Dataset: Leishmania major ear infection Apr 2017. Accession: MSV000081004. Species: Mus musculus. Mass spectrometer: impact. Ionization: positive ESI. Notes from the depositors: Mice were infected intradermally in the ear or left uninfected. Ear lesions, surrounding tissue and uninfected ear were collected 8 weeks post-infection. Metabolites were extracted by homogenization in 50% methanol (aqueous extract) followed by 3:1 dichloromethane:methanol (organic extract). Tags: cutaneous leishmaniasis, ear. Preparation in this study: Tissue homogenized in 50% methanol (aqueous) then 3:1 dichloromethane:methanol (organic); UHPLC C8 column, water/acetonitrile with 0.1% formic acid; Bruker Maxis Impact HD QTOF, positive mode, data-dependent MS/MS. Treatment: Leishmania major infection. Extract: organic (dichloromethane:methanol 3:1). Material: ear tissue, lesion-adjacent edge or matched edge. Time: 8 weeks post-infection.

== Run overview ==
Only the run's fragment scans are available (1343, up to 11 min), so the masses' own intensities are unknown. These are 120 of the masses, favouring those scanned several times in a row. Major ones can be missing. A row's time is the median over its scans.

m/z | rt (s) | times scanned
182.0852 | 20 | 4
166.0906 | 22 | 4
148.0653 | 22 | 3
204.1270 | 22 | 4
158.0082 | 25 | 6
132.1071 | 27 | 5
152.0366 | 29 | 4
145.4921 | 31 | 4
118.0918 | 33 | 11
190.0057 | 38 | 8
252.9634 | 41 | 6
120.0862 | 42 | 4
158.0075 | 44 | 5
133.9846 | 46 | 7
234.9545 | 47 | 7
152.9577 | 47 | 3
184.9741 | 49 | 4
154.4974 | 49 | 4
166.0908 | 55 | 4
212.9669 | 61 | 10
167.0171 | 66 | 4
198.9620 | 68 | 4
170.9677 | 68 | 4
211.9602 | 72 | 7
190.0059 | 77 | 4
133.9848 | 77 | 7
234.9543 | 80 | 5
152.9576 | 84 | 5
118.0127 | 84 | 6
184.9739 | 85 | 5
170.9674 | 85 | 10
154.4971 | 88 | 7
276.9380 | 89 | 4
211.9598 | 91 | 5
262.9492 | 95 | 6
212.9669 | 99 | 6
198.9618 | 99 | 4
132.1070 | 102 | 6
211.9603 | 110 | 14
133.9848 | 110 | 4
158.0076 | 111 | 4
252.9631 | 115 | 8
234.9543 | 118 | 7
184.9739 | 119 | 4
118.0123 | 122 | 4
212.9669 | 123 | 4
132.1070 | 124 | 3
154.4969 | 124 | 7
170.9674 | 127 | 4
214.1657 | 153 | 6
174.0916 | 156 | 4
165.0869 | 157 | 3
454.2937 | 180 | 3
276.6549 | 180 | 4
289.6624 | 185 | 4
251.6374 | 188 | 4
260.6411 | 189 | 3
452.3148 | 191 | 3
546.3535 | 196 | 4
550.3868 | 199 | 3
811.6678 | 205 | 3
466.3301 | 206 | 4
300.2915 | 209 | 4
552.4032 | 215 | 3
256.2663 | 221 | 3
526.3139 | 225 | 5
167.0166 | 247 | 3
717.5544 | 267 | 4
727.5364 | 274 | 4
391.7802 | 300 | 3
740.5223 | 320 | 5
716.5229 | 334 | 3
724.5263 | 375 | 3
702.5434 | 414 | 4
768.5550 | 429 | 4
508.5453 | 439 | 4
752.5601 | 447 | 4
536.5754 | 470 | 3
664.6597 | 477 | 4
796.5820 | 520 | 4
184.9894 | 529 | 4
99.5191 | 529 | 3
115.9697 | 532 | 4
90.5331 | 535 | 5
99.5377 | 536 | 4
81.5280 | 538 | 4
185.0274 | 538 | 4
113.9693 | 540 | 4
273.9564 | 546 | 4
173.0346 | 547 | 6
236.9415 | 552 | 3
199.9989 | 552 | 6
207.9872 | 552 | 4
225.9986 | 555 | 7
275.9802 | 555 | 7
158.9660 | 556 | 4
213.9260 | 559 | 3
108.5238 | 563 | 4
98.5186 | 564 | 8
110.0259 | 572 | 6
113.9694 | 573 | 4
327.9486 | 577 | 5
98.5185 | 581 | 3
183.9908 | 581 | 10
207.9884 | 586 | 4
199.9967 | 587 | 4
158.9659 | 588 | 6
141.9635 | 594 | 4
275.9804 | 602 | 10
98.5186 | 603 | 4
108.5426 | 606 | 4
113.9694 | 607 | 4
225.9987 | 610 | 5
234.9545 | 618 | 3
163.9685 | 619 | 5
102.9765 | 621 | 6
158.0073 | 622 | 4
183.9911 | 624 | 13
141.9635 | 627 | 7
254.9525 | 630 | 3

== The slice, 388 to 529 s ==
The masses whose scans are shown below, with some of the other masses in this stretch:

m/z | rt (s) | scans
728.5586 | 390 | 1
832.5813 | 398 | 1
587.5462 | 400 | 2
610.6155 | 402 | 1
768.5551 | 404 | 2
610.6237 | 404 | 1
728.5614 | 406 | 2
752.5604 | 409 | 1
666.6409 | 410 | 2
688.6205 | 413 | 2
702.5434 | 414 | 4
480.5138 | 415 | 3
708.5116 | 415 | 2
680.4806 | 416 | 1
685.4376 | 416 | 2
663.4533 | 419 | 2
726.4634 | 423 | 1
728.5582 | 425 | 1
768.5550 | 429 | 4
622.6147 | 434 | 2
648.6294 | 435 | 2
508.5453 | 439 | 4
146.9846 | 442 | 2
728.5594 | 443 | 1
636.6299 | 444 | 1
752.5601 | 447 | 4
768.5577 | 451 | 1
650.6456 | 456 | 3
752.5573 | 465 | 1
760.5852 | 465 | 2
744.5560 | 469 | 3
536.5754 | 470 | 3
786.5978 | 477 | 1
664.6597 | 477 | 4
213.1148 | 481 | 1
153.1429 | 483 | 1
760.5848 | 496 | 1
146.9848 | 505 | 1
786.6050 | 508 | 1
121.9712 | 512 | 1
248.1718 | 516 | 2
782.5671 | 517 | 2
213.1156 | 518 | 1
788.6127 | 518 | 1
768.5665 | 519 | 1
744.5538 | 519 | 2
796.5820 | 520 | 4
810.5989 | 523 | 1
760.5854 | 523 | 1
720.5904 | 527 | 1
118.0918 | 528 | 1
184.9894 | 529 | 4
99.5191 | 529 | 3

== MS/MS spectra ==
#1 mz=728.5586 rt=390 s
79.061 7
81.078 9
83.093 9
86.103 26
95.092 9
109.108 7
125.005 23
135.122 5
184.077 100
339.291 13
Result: Ion formula C41H79NO7P+; adduct and structure open. Class: Glycerophospholipids.
Fragment ions:
- 184.077 = C12H10NO+
- 339.291 = C21H39O3+

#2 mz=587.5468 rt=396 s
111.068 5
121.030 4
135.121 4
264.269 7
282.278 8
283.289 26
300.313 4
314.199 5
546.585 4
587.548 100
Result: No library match. Candidate ion formulas, none certain: C38H71N2O2+, score 0.16.

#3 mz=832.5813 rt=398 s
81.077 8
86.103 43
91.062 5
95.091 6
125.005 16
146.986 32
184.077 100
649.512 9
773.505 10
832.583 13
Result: Likely formula C48H82NO8P ([M+H]+, ion C48H83NO8P+). Class: Glycerophospholipids.
Fragment ions:
- 184.077 = C12H10NO+
- 832.583 = C48H83NO8P+ precursor

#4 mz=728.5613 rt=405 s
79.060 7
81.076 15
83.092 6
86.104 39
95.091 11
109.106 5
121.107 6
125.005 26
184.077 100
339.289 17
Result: Tentative composition C41H79NO7P+.
Fragment ions:
- 184.077 = C12H10NO+
- 339.289 = C21H39O3+

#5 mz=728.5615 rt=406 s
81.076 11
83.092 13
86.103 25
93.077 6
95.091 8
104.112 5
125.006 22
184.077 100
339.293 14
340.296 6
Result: Tentative composition C41H79NO7P+. Class: Glycerophospholipids.
Fragment ions:
- 184.077 = C12H10NO+

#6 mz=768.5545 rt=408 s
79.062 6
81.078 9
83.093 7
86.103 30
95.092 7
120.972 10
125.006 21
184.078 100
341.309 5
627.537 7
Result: Ion formula C43H79NO8P+; adduct and structure open. Class: Glycerophospholipids.
Fragment ions:
- 184.078 = C12H10NO+
- 627.537 = C41H71O4+

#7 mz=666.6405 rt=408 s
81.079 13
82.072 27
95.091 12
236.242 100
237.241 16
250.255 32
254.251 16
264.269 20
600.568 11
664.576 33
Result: Ion formula C42H84NO4+; adduct and structure open. Some main peaks are unassigned, so the spectrum may be mixed.

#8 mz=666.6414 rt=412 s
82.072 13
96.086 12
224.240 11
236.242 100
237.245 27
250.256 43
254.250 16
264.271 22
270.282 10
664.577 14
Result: Ion formula C42H84NO4+; adduct and structure open.

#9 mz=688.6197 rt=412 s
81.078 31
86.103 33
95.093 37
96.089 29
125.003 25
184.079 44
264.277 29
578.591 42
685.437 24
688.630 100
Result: Ion formula C42H83NNaO4+; adduct and structure open. This ion alone may not settle the call.

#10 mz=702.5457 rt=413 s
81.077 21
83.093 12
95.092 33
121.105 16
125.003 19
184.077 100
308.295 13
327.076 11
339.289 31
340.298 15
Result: Tentative composition C39H77NO7P+.
Fragment ions:
- 184.077 = C12H10NO+
- 308.295 = C20H38NO+
- 339.289 = C21H39O3+

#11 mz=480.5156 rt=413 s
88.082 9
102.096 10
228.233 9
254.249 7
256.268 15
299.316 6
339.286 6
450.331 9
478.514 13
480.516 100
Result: Tentative composition C32H66NO+. This scan alone may not settle the call.

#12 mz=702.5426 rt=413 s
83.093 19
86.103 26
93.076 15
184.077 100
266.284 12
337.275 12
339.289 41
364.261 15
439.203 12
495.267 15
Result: Tentative composition C39H77NO7P+.
Fragment ions:
- 184.077 = C12H10NO+
- 266.284 = C18H36N+
- 337.275 = C21H37O3+
- 339.289 = C21H39O3+
- 364.261 = C18H39NO4P+

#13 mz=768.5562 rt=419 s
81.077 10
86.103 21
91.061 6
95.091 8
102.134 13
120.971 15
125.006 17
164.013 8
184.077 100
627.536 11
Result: Ion formula C43H79NO8P+; adduct and structure open. Class: Glycerophospholipids.
Fragment ions:
- 184.077 = C12H10NO+
- 627.536 = C41H71O4+

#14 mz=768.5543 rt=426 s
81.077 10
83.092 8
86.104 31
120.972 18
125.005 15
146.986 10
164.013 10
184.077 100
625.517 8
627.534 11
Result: Ion formula C43H79NO8P+; adduct and structure open. Class: Glycerophospholipids.
Fragment ions:
- 184.077 = C12H10NO+
- 627.534 = C41H71O4+

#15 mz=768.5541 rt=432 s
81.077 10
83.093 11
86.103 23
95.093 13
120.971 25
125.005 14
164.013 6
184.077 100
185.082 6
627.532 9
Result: Ion formula C43H79NO8P+; adduct and structure open.
Fragment ions:
- 184.077 = C12H10NO+

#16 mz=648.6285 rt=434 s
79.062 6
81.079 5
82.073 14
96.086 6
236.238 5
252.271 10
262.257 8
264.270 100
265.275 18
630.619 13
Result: Likely formula C42H81NO3 ([M+H]+, ion C42H82NO3+). Class: Sphingolipids.
Fragment ions:
- 236.238 = C16H30N+
- 252.271 = C17H34N+
- 264.270 = C18H34N+
- 630.619 = C42H80NO2+

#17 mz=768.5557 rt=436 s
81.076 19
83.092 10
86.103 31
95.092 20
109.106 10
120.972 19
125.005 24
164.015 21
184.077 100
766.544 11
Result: Ion formula C43H79NO8P+; adduct and structure open. Class: Glycerophospholipids.
Fragment ions:
- 184.077 = C12H10NO+

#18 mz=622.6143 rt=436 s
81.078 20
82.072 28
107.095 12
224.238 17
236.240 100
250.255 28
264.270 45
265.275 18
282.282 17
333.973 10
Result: Level 3: Cer 40:1;O2 | C40H79NO3 | [M+H]+.
Fragment ions:
- 224.238 = C15H30N+
- 236.240 = C16H30N+
- 250.255 = C17H32N+
- 264.270 = C18H34N+
- 282.282 = C18H36NO+

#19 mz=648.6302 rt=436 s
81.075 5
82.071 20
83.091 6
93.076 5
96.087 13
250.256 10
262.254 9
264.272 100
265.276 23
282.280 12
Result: Fragments are those of a ceramide. Mass fits Cer 18:1;O2/24:1, C42H81NO3, as [M+H]+.
Fragment ions:
- 250.256 = C17H32N+
- 262.254 = C18H32N+
- 264.272 = C18H34N+
- 282.280 = C18H36NO+

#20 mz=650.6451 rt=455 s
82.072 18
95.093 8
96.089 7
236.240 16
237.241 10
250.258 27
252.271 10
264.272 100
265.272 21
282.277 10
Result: Fragments are those of a ceramide. Mass fits Cer 18:1;O2/24:0, C42H83NO3, as [M+H]+. Double-bond positions are not determined.
Fragment ions:
- 236.240 = C16H30N+
- 252.271 = C17H34N+
- 264.272 = C18H34N+

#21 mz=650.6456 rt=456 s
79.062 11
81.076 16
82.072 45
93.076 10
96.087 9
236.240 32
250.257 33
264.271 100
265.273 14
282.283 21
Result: [M+H]+ of Cer 42:1;O2, C42H83NO3 (rule-based lipid annotation).
Fragment ions:
- 236.240 = C16H30N+
- 264.271 = C18H34N+
- 282.283 = C18H36NO+

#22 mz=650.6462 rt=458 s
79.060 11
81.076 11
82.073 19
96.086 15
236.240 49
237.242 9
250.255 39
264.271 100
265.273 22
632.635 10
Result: Level 3: Cer 42:1;O2 | C42H83NO3 | [M+H]+. Sum composition; the individual chains are not resolved.
Fragment ions:
- 236.240 = C16H30N+
- 250.255 = C17H32N+
- 264.271 = C18H34N+
- 632.635 = C42H82NO2+

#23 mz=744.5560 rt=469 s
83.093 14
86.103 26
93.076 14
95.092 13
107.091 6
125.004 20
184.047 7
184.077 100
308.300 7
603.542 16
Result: Ion formula C41H79NO8P+; adduct and structure open. Class: Glycerophospholipids.
Fragment ions:
- 184.077 = C12H10NO+
- 603.542 = C39H71O4+

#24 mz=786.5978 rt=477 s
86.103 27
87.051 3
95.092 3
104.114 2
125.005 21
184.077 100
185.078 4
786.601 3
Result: Ion formula C44H85NO8P+; adduct and structure open. Class: Glycerophospholipids.
Fragment ions:
- 184.077 = C12H10NO+
- 786.601 = C44H85NO8P+ precursor

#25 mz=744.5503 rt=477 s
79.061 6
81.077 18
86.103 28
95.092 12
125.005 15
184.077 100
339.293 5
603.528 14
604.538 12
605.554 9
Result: Ion formula C41H79NO8P+; adduct and structure open. Class: Glycerophospholipids.
Fragment ions:
- 184.077 = C12H10NO+
- 339.293 = C21H39O3+
- 605.554 = C39H73O4+

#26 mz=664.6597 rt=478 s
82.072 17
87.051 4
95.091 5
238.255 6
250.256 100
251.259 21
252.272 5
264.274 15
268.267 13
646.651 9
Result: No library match. Candidate ion formulas, none certain: C43H86NO3+, score 0.71. The first would be C43H85NO3 as [M+H]+. Under C43H86NO3+: fragments: 646.651 C43H84NO2+, 252.272 C17H34N+, 250.256 C17H32N+, 238.255 C16H32N+.

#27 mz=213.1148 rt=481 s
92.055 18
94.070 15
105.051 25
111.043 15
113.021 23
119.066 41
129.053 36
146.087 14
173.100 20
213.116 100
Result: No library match. No formula scored well.

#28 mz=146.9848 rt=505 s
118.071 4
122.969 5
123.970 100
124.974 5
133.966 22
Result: Reads as inorganic or metal-containing ion.

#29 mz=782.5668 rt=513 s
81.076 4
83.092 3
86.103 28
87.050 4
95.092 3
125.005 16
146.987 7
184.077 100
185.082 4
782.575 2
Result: [M+H]+ of PC 36:4, C44H80NO8P.
Fragment ions:
- 184.077 = C12H10NO+
- 782.575 = C44H81NO8P+ precursor

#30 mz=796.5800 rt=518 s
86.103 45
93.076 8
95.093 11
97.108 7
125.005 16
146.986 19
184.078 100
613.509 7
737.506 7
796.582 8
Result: Tentative composition C45H83NO8P+.
Fragment ions:
- 146.986 = C4H4O4P+
- 184.078 = C12H10NO+
- 796.582 = C45H83NO8P+ precursor

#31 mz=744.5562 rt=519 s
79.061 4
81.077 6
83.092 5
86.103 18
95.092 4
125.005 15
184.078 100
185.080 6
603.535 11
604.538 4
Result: Ion formula C41H79NO8P+; adduct and structure open. Class: Glycerophospholipids.
Fragment ions:
- 184.078 = C12H10NO+
- 603.535 = C39H71O4+

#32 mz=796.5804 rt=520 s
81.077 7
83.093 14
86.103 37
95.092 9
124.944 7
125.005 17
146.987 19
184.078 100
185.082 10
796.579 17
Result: Tentative composition C45H83NO8P+.
Fragment ions:
- 184.078 = C12H10NO+

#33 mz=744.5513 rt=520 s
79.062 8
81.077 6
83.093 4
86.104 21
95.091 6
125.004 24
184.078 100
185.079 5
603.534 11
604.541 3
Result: Ion formula C41H79NO8P+; adduct and structure open.
Fragment ions:
- 184.078 = C12H10NO+
- 603.534 = C39H71O4+

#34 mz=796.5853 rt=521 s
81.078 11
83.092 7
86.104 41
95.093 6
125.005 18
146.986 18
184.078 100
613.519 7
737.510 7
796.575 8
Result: Tentative composition C45H83NO8P+.
Fragment ions:
- 146.986 = C4H4O4P+
- 184.078 = C12H10NO+
- 737.510 = C42H74O8P+

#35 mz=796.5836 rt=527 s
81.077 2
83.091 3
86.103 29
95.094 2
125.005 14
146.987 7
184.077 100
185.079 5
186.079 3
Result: Tentative composition C45H83NO8P+.
Fragment ions:
- 184.077 = C12H10NO+

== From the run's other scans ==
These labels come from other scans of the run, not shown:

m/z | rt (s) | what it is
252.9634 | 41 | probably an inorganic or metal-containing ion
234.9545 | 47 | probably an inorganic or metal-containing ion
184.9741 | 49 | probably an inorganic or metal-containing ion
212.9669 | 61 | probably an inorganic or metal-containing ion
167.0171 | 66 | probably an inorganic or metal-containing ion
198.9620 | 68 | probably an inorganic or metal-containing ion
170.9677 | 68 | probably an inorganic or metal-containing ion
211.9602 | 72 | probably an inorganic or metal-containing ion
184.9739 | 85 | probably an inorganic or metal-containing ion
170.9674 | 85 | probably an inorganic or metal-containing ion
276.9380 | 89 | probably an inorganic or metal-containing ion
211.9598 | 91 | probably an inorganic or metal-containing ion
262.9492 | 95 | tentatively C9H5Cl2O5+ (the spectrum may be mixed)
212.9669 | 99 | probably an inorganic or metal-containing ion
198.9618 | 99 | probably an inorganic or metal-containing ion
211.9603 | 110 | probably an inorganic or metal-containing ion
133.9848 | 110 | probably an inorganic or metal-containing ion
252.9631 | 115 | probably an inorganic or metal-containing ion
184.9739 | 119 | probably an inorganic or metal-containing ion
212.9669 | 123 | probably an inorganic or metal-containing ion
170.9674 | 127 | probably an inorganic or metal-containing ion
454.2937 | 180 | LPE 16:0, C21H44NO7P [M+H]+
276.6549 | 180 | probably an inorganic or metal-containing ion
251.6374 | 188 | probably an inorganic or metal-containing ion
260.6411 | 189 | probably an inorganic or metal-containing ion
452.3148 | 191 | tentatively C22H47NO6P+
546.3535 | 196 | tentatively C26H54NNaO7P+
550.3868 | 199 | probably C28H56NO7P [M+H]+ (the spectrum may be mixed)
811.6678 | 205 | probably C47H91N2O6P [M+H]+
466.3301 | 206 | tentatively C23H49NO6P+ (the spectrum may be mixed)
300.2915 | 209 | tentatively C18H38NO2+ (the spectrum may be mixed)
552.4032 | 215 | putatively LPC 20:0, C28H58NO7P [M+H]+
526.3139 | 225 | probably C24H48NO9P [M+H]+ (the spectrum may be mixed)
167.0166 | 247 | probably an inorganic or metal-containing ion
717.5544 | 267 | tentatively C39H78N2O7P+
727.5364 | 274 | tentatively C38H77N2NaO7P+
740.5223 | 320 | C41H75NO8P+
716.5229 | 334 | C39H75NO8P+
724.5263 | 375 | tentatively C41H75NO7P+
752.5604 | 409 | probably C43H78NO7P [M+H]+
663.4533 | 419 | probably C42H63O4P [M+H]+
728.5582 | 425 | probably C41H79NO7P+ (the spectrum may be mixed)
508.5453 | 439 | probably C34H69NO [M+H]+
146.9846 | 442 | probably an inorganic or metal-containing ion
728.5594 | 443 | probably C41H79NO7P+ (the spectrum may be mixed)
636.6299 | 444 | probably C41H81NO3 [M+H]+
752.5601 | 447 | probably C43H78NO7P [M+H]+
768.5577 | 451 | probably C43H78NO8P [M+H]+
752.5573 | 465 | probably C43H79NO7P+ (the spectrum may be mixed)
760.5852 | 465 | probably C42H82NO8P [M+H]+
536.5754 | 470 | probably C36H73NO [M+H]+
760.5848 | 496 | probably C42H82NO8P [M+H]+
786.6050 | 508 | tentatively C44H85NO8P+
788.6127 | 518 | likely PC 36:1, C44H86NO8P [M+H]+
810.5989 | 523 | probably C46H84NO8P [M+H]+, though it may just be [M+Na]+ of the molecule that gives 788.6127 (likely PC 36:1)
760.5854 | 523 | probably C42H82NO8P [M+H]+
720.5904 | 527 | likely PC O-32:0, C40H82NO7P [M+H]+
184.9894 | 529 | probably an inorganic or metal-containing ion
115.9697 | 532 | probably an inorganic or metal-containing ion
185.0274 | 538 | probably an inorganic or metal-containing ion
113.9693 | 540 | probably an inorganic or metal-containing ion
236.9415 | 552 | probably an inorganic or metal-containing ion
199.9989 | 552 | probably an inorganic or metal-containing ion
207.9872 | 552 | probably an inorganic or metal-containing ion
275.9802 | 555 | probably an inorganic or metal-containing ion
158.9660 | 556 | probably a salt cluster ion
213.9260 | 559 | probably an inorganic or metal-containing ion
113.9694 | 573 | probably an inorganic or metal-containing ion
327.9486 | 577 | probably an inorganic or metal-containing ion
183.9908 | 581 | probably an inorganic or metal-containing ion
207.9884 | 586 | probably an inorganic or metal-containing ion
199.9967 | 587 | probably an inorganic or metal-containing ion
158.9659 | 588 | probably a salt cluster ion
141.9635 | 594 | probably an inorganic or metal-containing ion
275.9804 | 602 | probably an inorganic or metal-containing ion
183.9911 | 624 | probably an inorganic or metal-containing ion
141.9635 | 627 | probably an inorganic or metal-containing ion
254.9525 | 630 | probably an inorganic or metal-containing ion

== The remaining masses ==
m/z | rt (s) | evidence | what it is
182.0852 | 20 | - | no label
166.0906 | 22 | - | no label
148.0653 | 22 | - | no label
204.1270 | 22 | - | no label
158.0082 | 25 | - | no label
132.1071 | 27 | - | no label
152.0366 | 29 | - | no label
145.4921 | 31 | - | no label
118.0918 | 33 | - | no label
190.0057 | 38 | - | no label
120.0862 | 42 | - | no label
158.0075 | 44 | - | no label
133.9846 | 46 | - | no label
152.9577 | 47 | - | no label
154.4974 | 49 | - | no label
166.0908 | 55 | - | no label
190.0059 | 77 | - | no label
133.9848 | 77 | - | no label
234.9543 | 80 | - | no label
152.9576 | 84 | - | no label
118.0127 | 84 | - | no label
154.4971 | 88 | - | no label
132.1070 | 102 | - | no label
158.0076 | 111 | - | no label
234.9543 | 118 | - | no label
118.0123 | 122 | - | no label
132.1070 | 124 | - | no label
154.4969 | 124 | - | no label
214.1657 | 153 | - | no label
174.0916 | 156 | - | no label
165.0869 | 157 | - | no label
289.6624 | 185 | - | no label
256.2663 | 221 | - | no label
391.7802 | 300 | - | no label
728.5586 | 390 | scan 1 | C41H79NO7P+
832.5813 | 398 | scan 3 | probably C48H82NO8P [M+H]+
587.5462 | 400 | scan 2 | no label
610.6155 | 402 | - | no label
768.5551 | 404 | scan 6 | C43H79NO8P+
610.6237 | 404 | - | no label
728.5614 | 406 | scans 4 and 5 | tentatively C41H79NO7P+
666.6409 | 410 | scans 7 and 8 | probably C42H84NO4+ (the spectrum may be mixed)
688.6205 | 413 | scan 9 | probably C42H83NNaO4+
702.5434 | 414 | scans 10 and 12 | tentatively C39H77NO7P+
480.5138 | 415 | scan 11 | tentatively C32H66NO+
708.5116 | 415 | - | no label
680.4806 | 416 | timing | probably [M+NH4]+ of the molecule that gives 663.4533 (C42H63O4P)
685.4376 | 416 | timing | probably [M+Na]+ of the molecule that gives 663.4533 (C42H63O4P)
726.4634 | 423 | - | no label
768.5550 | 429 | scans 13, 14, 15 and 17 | C43H79NO8P+
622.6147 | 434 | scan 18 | Cer 40:1;O2, C40H79NO3 [M+H]+
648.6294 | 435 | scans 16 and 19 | Cer 18:1;O2/24:1, C42H81NO3 [M+H]+
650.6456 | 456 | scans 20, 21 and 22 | Cer 18:1;O2/24:0, C42H83NO3 [M+H]+
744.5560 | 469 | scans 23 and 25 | C41H79NO8P+
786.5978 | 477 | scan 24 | C44H85NO8P+
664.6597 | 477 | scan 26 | no label
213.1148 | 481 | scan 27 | no label
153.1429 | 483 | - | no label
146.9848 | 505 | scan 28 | probably an inorganic or metal-containing ion
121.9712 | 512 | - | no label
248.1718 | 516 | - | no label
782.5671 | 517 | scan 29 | PC 36:4, C44H80NO8P [M+H]+
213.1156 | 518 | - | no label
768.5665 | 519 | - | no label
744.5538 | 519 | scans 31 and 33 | C41H79NO8P+
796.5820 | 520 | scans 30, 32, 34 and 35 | tentatively C45H83NO8P+
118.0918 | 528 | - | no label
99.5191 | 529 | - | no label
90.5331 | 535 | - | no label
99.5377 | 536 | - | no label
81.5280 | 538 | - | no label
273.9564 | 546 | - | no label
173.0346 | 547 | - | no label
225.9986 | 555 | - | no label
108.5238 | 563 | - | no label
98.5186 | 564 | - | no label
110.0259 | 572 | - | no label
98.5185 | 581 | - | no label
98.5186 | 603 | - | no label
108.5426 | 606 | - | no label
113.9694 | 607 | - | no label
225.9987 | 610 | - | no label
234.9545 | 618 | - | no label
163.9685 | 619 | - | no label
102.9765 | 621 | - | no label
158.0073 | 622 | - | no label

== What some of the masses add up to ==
- At 419 s, 3 masses probably come from one molecule, C42H63O4P: 663.4533 [M+H]+, 685.4376 [M+Na]+ and 680.4806 [M+NH4]+.